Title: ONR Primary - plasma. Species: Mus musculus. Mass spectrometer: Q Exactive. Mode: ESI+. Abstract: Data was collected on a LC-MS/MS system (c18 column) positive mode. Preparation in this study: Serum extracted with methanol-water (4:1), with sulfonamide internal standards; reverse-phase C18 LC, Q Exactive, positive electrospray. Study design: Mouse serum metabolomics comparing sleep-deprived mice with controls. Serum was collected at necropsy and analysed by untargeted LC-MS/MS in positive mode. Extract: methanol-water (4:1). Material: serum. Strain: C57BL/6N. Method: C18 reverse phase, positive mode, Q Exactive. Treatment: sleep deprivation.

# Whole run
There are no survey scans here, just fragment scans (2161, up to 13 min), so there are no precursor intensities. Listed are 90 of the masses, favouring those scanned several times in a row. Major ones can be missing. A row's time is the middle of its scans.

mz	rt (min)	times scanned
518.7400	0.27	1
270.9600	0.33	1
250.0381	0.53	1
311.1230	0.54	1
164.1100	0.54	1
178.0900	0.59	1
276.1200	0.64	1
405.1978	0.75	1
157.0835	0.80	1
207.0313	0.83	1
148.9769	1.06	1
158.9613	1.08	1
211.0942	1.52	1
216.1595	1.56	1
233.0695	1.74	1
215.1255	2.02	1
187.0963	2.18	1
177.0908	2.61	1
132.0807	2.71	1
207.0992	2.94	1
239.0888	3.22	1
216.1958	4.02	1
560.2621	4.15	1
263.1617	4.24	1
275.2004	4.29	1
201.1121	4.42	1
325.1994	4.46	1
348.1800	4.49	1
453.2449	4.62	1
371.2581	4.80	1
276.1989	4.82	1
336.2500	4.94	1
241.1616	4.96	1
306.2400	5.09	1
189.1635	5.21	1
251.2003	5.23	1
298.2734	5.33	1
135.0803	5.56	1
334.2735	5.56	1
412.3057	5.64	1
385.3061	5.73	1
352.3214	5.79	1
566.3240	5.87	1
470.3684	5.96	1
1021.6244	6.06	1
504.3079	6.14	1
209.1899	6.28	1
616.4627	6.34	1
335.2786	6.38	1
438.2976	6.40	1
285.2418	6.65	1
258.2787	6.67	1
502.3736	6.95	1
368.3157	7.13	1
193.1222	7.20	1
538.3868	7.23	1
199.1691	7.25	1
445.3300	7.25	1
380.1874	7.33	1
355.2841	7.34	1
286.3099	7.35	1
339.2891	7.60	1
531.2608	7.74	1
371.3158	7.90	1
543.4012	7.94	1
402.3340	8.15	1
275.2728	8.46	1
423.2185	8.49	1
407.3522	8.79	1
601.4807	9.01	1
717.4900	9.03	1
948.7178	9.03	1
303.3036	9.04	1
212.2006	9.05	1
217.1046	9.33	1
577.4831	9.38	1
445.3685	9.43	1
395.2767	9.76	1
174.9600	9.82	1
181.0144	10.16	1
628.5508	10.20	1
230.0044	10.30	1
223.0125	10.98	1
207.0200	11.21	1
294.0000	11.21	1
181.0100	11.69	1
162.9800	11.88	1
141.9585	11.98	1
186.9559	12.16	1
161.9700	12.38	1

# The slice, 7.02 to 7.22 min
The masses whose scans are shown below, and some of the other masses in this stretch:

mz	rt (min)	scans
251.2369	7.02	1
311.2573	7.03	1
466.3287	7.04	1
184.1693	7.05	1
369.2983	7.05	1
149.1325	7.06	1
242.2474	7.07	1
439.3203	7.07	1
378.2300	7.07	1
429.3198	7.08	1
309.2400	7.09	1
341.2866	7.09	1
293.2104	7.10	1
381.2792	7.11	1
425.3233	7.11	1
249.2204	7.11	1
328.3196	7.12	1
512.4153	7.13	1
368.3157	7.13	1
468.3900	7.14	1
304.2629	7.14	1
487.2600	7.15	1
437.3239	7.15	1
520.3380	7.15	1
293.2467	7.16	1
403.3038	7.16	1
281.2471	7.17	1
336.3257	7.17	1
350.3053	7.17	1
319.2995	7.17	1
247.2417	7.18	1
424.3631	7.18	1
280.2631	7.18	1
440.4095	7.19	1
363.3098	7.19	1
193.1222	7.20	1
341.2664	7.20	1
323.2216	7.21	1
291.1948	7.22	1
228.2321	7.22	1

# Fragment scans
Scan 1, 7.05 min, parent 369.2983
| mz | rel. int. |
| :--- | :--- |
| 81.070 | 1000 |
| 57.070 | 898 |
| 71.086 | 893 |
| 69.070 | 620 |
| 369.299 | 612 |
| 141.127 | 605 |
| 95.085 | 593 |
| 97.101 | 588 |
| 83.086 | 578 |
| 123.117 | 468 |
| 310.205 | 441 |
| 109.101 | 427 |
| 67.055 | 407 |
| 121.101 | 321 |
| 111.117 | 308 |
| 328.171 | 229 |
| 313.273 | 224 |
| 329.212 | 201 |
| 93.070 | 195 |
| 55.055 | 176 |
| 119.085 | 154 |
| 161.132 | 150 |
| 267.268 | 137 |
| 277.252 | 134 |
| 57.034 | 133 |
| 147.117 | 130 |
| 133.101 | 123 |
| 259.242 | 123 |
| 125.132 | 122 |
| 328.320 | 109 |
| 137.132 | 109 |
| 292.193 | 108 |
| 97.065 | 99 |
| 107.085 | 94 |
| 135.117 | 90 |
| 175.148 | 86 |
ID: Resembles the [M+H-H2O]+ spectrum of MG 18:1 (m/z 339.2894); the precursor differs by +CH2O. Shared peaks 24, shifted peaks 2. That gives C22H41O4+. The formula is firmer than the structure.
Fragment ions: 55.055 C4H7+; 57.034 C3H5O+; 57.070 C4H9+; 67.055 C5H7+; 69.070 C5H9+; 71.086 C5H11+; 81.070 C6H9+; 83.086 C6H11+; 93.070 C7H9+; 95.085 C7H11+; 97.065 C6H9O+; 97.101 C7H13+; 107.085 C8H11+; 109.101 C8H13+; 111.117 C8H15+; 121.101 C9H13+; 123.117 C9H15+; 133.101 C10H13+; 135.117 C10H15+; 137.132 C10H17+; 141.127 C9H17O+; 277.252 C19H33O+; 369.299 precursor

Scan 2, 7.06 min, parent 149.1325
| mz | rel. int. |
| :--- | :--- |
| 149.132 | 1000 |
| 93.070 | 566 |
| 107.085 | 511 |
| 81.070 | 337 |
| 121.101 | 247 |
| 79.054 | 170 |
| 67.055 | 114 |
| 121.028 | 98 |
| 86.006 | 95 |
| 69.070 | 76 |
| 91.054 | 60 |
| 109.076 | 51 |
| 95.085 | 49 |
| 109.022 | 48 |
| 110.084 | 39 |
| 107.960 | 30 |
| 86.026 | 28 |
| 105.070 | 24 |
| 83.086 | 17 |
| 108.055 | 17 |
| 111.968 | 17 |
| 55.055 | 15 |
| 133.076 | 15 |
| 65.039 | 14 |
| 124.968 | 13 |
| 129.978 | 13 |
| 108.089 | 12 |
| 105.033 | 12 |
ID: Ion formula C11H17+; adduct and structure open. Possibly formed in the source.
Fragment ions: 67.055 C5H7+; 69.070 C5H9+; 79.054 C6H7+; 81.070 C6H9+; 91.054 C7H7+; 93.070 C7H9+; 95.085 C7H11+; 105.070 C8H9+; 107.085 C8H11+; 121.101 C9H13+; 149.132 precursor

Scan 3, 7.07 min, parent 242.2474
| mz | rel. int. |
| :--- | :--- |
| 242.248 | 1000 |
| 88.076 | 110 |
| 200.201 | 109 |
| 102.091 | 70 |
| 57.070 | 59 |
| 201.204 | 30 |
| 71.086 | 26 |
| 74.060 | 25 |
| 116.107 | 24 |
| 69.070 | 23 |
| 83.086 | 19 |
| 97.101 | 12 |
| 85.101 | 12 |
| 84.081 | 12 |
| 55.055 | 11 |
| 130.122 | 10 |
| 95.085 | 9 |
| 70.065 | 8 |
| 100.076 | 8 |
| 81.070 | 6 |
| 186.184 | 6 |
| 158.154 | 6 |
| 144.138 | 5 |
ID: Likely formula C15H31NO ([M+H]+, ion C15H32NO+). Class: Fatty Acyls.
Fragment ions: 55.055 C4H7+; 57.070 C4H9+; 69.070 C5H9+; 70.065 C4H8N+; 71.086 C5H11+; 74.060 C3H8NO+; 81.070 C6H9+; 83.086 C6H11+; 84.081 C5H10N+; 85.101 C6H13+; 88.076 C4H10NO+; 95.085 C7H11+; 97.101 C7H13+; 100.076 C5H10NO+; 102.091 C5H12NO+; 116.107 C6H14NO+; 130.122 C7H16NO+; 144.138 C8H18NO+; 158.154 C9H20NO+; 186.184 C11H24NO+; 200.201 C12H26NO+; 242.248 precursor

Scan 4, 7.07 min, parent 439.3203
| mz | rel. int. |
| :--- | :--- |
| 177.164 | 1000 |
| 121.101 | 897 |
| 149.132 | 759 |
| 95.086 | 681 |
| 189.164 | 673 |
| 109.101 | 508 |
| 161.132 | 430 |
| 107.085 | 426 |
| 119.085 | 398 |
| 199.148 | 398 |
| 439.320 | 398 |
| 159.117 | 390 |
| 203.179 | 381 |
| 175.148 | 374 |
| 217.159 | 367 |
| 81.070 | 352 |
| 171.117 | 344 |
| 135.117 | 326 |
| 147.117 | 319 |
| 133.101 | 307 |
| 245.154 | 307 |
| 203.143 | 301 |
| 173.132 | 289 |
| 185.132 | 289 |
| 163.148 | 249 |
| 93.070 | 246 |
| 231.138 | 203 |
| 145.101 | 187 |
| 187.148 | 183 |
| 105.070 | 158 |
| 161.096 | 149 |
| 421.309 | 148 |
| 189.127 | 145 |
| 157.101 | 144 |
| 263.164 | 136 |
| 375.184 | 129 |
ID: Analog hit: a known compound | CC(=CCCC(C)C1CCC2(C)C3=CCC4C(C)(C)C(=O)CCC4(C)C3CCC12C)C(=O)O | [M+H-H2O]+ | delta +1.9793 | +O -CH2. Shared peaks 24, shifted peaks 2. That gives C29H43O3+. The scaffold is a hypothesis.
Fragment ions: 81.070 C6H9+; 93.070 C7H9+; 95.086 C7H11+; 105.070 C8H9+; 107.085 C8H11+; 109.101 C8H13+; 119.085 C9H11+; 121.101 C9H13+; 133.101 C10H13+; 135.117 C10H15+; 145.101 C11H13+; 147.117 C11H15+; 149.132 C11H17+; 159.117 C12H15+; 161.096 C11H13O+; 161.132 C12H17+; 163.148 C12H19+; 171.117 C13H15+; 173.132 C13H17+; 175.148 C13H19+; 185.132 C14H17+; 187.148 C14H19+; 189.127 C13H17O+; 189.164 C14H21+; 203.143 C14H19O+; 203.179 C15H23+; 217.159 C15H21O+; 439.320 precursor

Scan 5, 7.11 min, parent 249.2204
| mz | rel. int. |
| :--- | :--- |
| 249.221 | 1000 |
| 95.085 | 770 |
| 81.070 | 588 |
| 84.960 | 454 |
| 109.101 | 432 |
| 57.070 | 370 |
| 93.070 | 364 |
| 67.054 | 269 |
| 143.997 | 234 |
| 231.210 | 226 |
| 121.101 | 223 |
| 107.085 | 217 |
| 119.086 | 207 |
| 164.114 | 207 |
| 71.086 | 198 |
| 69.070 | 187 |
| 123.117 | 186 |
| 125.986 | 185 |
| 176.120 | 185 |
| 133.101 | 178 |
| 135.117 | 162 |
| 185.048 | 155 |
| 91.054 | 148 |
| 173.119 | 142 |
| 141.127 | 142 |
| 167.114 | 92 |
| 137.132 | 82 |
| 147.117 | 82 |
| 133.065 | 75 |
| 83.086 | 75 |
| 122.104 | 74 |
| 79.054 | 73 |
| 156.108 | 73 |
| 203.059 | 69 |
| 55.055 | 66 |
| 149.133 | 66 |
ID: Ion formula C17H29O+; adduct and structure open.
Fragment ions: 55.055 C4H7+; 57.070 C4H9+; 67.054 C5H7+; 69.070 C5H9+; 71.086 C5H11+; 79.054 C6H7+; 81.070 C6H9+; 83.086 C6H11+; 91.054 C7H7+; 93.070 C7H9+; 95.085 C7H11+; 107.085 C8H11+; 109.101 C8H13+; 119.086 C9H11+; 121.101 C9H13+; 123.117 C9H15+; 133.101 C10H13+; 135.117 C10H15+; 137.132 C10H17+; 141.127 C9H17O+; 147.117 C11H15+; 149.133 C11H17+; 231.210 C17H27+; 249.221 precursor

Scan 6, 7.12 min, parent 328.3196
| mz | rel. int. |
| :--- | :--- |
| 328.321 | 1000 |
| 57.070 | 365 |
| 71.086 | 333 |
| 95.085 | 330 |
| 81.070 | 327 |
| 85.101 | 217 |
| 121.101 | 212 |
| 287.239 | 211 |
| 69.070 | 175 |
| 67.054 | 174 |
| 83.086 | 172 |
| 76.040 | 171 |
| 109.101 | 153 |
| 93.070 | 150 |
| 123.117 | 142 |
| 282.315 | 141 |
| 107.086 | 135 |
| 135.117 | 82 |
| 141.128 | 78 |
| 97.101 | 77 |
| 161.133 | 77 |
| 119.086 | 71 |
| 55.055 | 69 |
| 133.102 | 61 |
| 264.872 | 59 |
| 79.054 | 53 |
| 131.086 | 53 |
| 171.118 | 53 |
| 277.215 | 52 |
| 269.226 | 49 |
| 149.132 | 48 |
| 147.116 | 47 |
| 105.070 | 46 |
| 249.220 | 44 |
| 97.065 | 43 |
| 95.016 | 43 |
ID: Ion formula probably C20H42NO2+. A better scan would help confirm this.
Fragment ions: 55.055 C4H7+; 57.070 C4H9+; 67.054 C5H7+; 69.070 C5H9+; 71.086 C5H11+; 76.040 C2H6NO2+; 79.054 C6H7+; 81.070 C6H9+; 83.086 C6H11+; 85.101 C6H13+; 93.070 C7H9+; 95.085 C7H11+; 97.065 C6H9O+; 97.101 C7H13+; 105.070 C8H9+; 107.086 C8H11+; 109.101 C8H13+; 119.086 C9H11+; 121.101 C9H13+; 123.117 C9H15+; 133.102 C10H13+; 135.117 C10H15+; 141.128 C9H17O+; 147.116 C11H15+; 149.132 C11H17+; 161.133 C12H17+; 282.315 C19H40N+; 328.321 precursor

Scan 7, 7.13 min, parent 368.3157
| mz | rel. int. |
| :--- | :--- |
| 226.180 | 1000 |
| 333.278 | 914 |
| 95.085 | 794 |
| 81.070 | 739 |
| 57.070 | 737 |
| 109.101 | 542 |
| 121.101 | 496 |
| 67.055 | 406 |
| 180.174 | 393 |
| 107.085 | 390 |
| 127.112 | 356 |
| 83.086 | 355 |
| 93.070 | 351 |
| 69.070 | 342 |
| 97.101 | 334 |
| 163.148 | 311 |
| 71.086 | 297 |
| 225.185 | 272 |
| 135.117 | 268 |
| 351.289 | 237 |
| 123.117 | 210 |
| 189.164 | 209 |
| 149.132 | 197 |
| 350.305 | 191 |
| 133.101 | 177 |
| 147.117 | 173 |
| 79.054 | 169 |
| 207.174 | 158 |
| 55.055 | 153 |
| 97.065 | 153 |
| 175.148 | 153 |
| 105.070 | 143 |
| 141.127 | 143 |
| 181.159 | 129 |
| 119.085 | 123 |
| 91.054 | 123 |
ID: Likely formula C22H41NO3 ([M+H]+, ion C22H42NO3+).
Fragment ions: 55.055 C4H7+; 57.070 C4H9+; 67.055 C5H7+; 69.070 C5H9+; 71.086 C5H11+; 79.054 C6H7+; 81.070 C6H9+; 83.086 C6H11+; 91.054 C7H7+; 93.070 C7H9+; 95.085 C7H11+; 97.065 C6H9O+; 97.101 C7H13+; 105.070 C8H9+; 107.085 C8H11+; 109.101 C8H13+; 119.085 C9H11+; 121.101 C9H13+; 123.117 C9H15+; 127.112 C8H15O+; 133.101 C10H13+; 135.117 C10H15+; 141.127 C9H17O+; 147.117 C11H15+; 149.132 C11H17+; 163.148 C12H19+; 175.148 C13H19+; 180.174 C12H22N+; 181.159 C12H21O+; 189.164 C14H21+; 207.174 C14H23O+; 225.185 C14H25O2+; 226.180 C13H24NO2+; 333.278 C22H37O2+; 350.305 C22H40NO2+; 351.289 C22H39O3+

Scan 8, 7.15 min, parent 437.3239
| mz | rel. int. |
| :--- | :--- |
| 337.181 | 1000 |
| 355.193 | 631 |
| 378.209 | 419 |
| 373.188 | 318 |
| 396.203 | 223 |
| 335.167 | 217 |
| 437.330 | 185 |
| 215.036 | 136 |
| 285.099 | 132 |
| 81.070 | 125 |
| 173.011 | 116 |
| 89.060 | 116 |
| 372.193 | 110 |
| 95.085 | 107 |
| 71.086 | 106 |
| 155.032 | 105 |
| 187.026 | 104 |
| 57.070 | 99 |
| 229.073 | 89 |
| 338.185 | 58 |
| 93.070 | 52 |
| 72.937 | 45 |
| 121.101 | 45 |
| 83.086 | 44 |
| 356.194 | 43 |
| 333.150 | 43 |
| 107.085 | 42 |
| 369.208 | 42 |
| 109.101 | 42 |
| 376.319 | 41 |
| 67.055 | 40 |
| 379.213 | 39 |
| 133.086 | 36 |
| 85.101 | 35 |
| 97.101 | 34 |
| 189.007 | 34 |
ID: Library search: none. No confident formula. Small ions: 95.085 C7H11+, 93.070 C7H9+, 89.060 C4H9O2+, 81.070 C6H9+, 71.086 C5H11+, 57.070 C4H9+.

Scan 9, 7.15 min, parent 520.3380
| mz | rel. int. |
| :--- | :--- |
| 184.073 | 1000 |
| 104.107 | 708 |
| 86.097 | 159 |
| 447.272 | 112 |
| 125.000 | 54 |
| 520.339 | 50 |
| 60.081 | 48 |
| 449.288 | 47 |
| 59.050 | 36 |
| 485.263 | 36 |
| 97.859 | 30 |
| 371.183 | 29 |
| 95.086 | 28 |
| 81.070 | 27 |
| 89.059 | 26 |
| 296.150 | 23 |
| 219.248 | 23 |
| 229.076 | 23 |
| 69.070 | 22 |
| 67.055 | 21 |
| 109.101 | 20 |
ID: Level 3: LPC 18:2 | C26H50NO7P | [M+H]+.
Fragment ions: 60.081 C3H10N+; 86.097 C5H12N+; 104.107 C5H14NO+; 125.000 C2H6O4P+; 184.073 C5H15NO4P+; 520.339 precursor

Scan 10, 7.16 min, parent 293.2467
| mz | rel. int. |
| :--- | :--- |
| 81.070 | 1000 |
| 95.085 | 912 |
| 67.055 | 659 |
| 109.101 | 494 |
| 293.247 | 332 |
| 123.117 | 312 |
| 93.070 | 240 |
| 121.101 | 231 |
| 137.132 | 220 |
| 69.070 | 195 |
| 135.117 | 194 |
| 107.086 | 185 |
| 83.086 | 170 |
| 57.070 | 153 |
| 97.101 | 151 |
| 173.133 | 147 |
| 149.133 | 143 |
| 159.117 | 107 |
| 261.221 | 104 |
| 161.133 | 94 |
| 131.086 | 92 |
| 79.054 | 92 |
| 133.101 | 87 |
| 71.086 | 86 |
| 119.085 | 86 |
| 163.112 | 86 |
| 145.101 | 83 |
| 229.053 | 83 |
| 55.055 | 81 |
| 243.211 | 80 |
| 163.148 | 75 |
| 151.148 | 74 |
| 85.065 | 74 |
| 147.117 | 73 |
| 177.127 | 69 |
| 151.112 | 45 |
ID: A weak lead: FA 18:3 methyl ester, C19H32O2, [M+H]+.
Fragment ions: 55.055 C4H7+; 57.070 C4H9+; 67.055 C5H7+; 69.070 C5H9+; 71.086 C5H11+; 79.054 C6H7+; 81.070 C6H9+; 83.086 C6H11+; 85.065 C5H9O+; 93.070 C7H9+; 95.085 C7H11+; 97.101 C7H13+; 107.086 C8H11+; 109.101 C8H13+; 119.085 C9H11+; 121.101 C9H13+; 123.117 C9H15+; 131.086 C10H11+; 133.101 C10H13+; 135.117 C10H15+; 137.132 C10H17+; 145.101 C11H13+; 147.117 C11H15+; 149.133 C11H17+; 151.112 C10H15O+; 151.148 C11H19+; 159.117 C12H15+; 161.133 C12H17+; 163.112 C11H15O+; 163.148 C12H19+; 177.127 C12H17O+; 243.211 C18H27+; 261.221 C18H29O+; 293.247 precursor

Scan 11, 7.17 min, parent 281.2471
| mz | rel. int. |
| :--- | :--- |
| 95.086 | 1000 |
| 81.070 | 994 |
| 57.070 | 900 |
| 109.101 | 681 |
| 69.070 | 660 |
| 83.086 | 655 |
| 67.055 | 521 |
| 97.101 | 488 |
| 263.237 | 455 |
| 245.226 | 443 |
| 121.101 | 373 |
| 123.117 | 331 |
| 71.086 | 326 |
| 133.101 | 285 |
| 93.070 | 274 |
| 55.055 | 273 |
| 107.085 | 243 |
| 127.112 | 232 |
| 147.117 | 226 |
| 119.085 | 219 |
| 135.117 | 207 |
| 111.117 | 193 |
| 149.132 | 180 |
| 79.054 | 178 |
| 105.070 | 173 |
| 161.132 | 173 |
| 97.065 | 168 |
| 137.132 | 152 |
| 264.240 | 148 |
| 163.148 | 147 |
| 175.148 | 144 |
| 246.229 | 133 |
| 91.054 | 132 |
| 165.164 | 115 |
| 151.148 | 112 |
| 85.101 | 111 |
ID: Ion formula C18H33O2+; adduct and structure open. Class: Fatty Acyls.
Fragment ions: 55.055 C4H7+; 57.070 C4H9+; 67.055 C5H7+; 69.070 C5H9+; 71.086 C5H11+; 79.054 C6H7+; 81.070 C6H9+; 83.086 C6H11+; 85.101 C6H13+; 91.054 C7H7+; 93.070 C7H9+; 95.086 C7H11+; 97.065 C6H9O+; 97.101 C7H13+; 105.070 C8H9+; 107.085 C8H11+; 109.101 C8H13+; 111.117 C8H15+; 119.085 C9H11+; 121.101 C9H13+; 123.117 C9H15+; 127.112 C8H15O+; 133.101 C10H13+; 135.117 C10H15+; 137.132 C10H17+; 147.117 C11H15+; 149.132 C11H17+; 151.148 C11H19+; 163.148 C12H19+; 165.164 C12H21+; 245.226 C18H29+; 263.237 C18H31O+

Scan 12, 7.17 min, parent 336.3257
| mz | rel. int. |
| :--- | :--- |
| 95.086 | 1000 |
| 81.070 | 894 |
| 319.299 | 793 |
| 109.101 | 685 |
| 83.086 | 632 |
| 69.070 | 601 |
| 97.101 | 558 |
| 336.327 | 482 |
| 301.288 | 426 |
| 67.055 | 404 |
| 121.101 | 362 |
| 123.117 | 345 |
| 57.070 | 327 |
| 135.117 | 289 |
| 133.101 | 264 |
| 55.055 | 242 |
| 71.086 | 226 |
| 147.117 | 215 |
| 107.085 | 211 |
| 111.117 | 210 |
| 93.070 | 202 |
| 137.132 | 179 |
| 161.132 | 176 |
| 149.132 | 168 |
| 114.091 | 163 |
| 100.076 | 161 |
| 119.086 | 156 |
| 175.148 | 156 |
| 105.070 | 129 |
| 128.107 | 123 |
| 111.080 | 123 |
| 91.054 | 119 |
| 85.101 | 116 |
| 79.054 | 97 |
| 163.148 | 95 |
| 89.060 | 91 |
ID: Likely formula C22H41NO ([M+H]+, ion C22H42NO+).
Fragment ions: 55.055 C4H7+; 57.070 C4H9+; 67.055 C5H7+; 69.070 C5H9+; 71.086 C5H11+; 79.054 C6H7+; 81.070 C6H9+; 83.086 C6H11+; 85.101 C6H13+; 91.054 C7H7+; 93.070 C7H9+; 95.086 C7H11+; 97.101 C7H13+; 100.076 C5H10NO+; 105.070 C8H9+; 107.085 C8H11+; 109.101 C8H13+; 111.080 C7H11O+; 111.117 C8H15+; 114.091 C6H12NO+; 119.086 C9H11+; 121.101 C9H13+; 123.117 C9H15+; 128.107 C7H14NO+; 133.101 C10H13+; 135.117 C10H15+; 137.132 C10H17+; 147.117 C11H15+; 149.132 C11H17+; 161.132 C12H17+; 163.148 C12H19+; 175.148 C13H19+; 301.288 C22H37+; 319.299 C22H39O+; 336.327 precursor

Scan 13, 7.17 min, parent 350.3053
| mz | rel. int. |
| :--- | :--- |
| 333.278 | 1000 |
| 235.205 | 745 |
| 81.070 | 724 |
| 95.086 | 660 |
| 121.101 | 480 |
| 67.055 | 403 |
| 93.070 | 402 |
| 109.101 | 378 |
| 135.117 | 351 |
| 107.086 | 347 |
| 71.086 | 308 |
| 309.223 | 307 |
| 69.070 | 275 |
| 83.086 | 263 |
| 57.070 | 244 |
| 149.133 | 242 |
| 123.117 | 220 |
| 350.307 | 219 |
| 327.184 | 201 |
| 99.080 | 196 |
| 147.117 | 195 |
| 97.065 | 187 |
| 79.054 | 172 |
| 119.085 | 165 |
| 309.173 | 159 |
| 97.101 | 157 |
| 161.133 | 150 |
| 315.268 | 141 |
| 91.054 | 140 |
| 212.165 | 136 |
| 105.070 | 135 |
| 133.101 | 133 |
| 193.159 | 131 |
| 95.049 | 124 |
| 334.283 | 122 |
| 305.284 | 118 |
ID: Appears at about the same time as scan 7, and together they fit one molecule, C22H41NO3, as [M+H]+ there and [M+H-H2O]+ here. So this ion is probably C22H40NO2+.
Fragment ions: 57.070 C4H9+; 67.055 C5H7+; 69.070 C5H9+; 71.086 C5H11+; 79.054 C6H7+; 81.070 C6H9+; 83.086 C6H11+; 91.054 C7H7+; 93.070 C7H9+; 95.049 C6H7O+; 95.086 C7H11+; 97.065 C6H9O+; 97.101 C7H13+; 99.080 C6H11O+; 105.070 C8H9+; 107.086 C8H11+; 109.101 C8H13+; 119.085 C9H11+; 121.101 C9H13+; 123.117 C9H15+; 133.101 C10H13+; 135.117 C10H15+; 147.117 C11H15+; 149.133 C11H17+; 161.133 C12H17+; 193.159 C13H21O+; 212.165 C12H22NO2+; 235.205 C16H27O+; 305.284 C21H37O+; 315.268 C22H35O+; 333.278 C22H37O2+; 350.307 precursor

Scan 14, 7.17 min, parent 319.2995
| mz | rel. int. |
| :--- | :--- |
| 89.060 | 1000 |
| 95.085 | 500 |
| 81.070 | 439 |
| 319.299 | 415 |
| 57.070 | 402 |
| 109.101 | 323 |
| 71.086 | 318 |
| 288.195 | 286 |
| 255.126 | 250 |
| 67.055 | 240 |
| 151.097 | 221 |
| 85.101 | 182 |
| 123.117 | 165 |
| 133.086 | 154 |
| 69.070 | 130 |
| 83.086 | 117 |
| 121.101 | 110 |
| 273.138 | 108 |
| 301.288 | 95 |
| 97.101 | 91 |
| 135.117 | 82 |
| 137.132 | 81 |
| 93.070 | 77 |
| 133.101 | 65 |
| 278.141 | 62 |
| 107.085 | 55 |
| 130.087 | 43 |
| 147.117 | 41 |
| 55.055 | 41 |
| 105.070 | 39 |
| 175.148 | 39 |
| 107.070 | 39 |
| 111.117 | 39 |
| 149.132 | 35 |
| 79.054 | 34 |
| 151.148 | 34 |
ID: Appears at about the same time as scan 12, and the two masses fit one molecule, C22H41NO, as [M+H]+ there and [M+H-NH3]+ here. The ion is then C22H39O+.
Fragment ions: 55.055 C4H7+; 57.070 C4H9+; 67.055 C5H7+; 69.070 C5H9+; 71.086 C5H11+; 81.070 C6H9+; 83.086 C6H11+; 85.101 C6H13+; 93.070 C7H9+; 95.085 C7H11+; 97.101 C7H13+; 107.085 C8H11+; 109.101 C8H13+; 121.101 C9H13+; 123.117 C9H15+; 133.101 C10H13+; 135.117 C10H15+; 137.132 C10H17+; 147.117 C11H15+; 301.288 C22H37+; 319.299 precursor

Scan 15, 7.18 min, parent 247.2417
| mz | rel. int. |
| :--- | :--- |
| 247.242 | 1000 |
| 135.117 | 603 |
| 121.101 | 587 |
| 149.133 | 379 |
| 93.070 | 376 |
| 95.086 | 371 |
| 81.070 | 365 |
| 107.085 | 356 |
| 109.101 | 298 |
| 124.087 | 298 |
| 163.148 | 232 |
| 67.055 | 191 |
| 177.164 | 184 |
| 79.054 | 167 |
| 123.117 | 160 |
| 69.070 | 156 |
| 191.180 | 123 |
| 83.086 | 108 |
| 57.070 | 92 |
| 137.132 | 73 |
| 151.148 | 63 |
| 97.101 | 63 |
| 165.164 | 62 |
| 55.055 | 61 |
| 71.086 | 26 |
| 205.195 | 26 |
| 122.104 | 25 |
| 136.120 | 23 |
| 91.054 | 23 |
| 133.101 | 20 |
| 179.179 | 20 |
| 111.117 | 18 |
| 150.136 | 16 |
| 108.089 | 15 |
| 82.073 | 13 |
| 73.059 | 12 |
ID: Ion formula C18H31+; adduct and structure open.
Fragment ions: 55.055 C4H7+; 57.070 C4H9+; 67.055 C5H7+; 69.070 C5H9+; 71.086 C5H11+; 79.054 C6H7+; 81.070 C6H9+; 83.086 C6H11+; 93.070 C7H9+; 95.086 C7H11+; 97.101 C7H13+; 107.085 C8H11+; 109.101 C8H13+; 121.101 C9H13+; 123.117 C9H15+; 135.117 C10H15+; 137.132 C10H17+; 149.133 C11H17+; 151.148 C11H19+; 163.148 C12H19+; 165.164 C12H21+; 177.164 C13H21+; 191.180 C14H23+; 205.195 C15H25+; 247.242 precursor

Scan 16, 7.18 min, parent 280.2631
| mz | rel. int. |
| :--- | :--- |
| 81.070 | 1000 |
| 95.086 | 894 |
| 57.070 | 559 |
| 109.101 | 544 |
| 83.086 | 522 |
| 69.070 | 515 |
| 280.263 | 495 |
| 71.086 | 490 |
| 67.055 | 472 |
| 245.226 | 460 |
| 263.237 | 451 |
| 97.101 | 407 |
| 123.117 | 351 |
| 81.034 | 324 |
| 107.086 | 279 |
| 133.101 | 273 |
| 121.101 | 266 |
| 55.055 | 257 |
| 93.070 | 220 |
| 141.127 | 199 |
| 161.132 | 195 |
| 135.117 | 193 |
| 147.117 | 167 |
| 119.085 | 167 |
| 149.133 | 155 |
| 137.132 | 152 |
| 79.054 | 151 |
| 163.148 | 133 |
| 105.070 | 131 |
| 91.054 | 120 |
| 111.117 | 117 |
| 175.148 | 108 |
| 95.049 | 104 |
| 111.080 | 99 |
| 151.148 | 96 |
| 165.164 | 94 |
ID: Ion formula C18H34NO+; adduct and structure open. Class: Fatty Acyls.
Fragment ions: 55.055 C4H7+; 57.070 C4H9+; 67.055 C5H7+; 69.070 C5H9+; 71.086 C5H11+; 79.054 C6H7+; 81.034 C5H5O+; 81.070 C6H9+; 83.086 C6H11+; 91.054 C7H7+; 93.070 C7H9+; 95.049 C6H7O+; 95.086 C7H11+; 97.101 C7H13+; 105.070 C8H9+; 107.086 C8H11+; 109.101 C8H13+; 111.080 C7H11O+; 111.117 C8H15+; 119.085 C9H11+; 121.101 C9H13+; 123.117 C9H15+; 133.101 C10H13+; 135.117 C10H15+; 137.132 C10H17+; 141.127 C9H17O+; 147.117 C11H15+; 149.133 C11H17+; 151.148 C11H19+; 163.148 C12H19+; 165.164 C12H21+; 245.226 C18H29+; 263.237 C18H31O+; 280.263 precursor

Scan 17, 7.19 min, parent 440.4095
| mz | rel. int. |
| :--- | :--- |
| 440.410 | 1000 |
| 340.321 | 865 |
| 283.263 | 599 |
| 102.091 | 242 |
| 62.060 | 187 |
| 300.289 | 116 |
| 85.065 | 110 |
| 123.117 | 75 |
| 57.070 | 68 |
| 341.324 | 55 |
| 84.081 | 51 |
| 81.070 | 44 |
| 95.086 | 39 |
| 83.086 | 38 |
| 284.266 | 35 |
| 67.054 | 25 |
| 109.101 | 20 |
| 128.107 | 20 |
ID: Likely formula C27H53NO3 ([M+H]+, ion C27H54NO3+). Class: Fatty Acyls.
Fragment ions: 57.070 C4H9+; 62.060 C2H8NO+; 81.070 C6H9+; 83.086 C6H11+; 84.081 C5H10N+; 85.065 C5H9O+; 95.086 C7H11+; 102.091 C5H12NO+; 123.117 C9H15+; 283.263 C18H35O2+; 300.289 C18H38NO2+; 340.321 C21H42NO2+; 440.410 precursor
Possible structures for C27H53NO3 [M+H]+ (probability): CCCCCCCCCCCCCCCC(=O)OCCN1C(C)(C)CC(O)CC1(C)C (in silico) 0.20; none of these 0.80

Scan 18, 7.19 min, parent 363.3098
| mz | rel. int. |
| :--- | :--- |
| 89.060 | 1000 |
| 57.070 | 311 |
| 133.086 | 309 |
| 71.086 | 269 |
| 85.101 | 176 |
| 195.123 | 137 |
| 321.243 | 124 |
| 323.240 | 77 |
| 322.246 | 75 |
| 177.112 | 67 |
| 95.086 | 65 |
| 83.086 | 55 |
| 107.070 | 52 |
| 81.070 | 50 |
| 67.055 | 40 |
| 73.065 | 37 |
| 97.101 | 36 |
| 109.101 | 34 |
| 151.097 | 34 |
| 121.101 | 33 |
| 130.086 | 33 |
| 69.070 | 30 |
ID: Level 3: C20H42O5 | [M+H]+ | 3,6,9,12-Tetraoxatetracosan-1-ol or isomer | CCCCCCCCCCCCOCCOCCOCCOCCO Chain, branch and double-bond positions are not determined.
Fragment ions: 57.070 C4H9+; 69.070 C5H9+; 71.086 C5H11+; 73.065 C4H9O+; 83.086 C6H11+; 85.101 C6H13+; 97.101 C7H13+; 107.070 C4H11O3+; 151.097 C6H15O4+; 195.123 C8H19O5+

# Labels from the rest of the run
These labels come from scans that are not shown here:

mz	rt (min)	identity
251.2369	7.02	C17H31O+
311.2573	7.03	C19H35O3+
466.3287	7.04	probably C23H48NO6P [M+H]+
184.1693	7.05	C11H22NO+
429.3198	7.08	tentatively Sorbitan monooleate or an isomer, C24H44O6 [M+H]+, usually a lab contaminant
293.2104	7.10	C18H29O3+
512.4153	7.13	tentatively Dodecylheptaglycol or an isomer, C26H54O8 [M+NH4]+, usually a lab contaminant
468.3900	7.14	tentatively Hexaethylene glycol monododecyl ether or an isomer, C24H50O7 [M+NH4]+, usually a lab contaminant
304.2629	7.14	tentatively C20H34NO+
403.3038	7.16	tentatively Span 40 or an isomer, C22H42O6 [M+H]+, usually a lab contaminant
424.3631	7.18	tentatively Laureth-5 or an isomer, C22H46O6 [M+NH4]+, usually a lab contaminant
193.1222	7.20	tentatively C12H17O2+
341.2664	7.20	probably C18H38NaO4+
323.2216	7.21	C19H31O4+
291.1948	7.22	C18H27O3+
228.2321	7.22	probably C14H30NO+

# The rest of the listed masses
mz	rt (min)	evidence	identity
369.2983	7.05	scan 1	C22H41O4+
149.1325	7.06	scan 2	C11H17+
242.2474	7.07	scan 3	probably C15H31NO [M+H]+
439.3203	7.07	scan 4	C29H43O3+
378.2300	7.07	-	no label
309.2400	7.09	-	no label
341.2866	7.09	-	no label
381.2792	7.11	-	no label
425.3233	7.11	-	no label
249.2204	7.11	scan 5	C17H29O+
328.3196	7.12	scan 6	tentatively C20H42NO2+
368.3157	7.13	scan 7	probably C22H41NO3 [M+H]+
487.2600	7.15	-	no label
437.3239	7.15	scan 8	no label
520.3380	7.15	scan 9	LPC 18:2, C26H50NO7P [M+H]+
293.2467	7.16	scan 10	tentatively FA 18:3 methyl ester, C19H32O2 [M+H]+
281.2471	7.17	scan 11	C18H33O2+
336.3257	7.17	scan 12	probably C22H41NO [M+H]+
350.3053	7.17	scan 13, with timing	probably [M+H-H2O]+ of the molecule that gives 368.3157 (C22H41NO3)
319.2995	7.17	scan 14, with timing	probably [M+H-NH3]+ of the molecule that gives 336.3257 (C22H41NO)
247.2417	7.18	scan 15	C18H31+
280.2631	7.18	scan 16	C18H34NO+
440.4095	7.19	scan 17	probably C27H53NO3 [M+H]+
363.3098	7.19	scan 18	tentatively 3,6,9,12-Tetraoxatetracosan-1-ol or an isomer, C20H42O5 [M+H]+, usually a lab contaminant

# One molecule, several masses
- At 7.13 min, 2 masses probably come from one molecule, C22H41NO3: 368.3157 [M+H]+ and 350.3053 [M+H-H2O]+.
- At 7.17 min, 2 masses probably come from one molecule, C22H41NO: 336.3257 [M+H]+ and 319.2995 [M+H-NH3]+.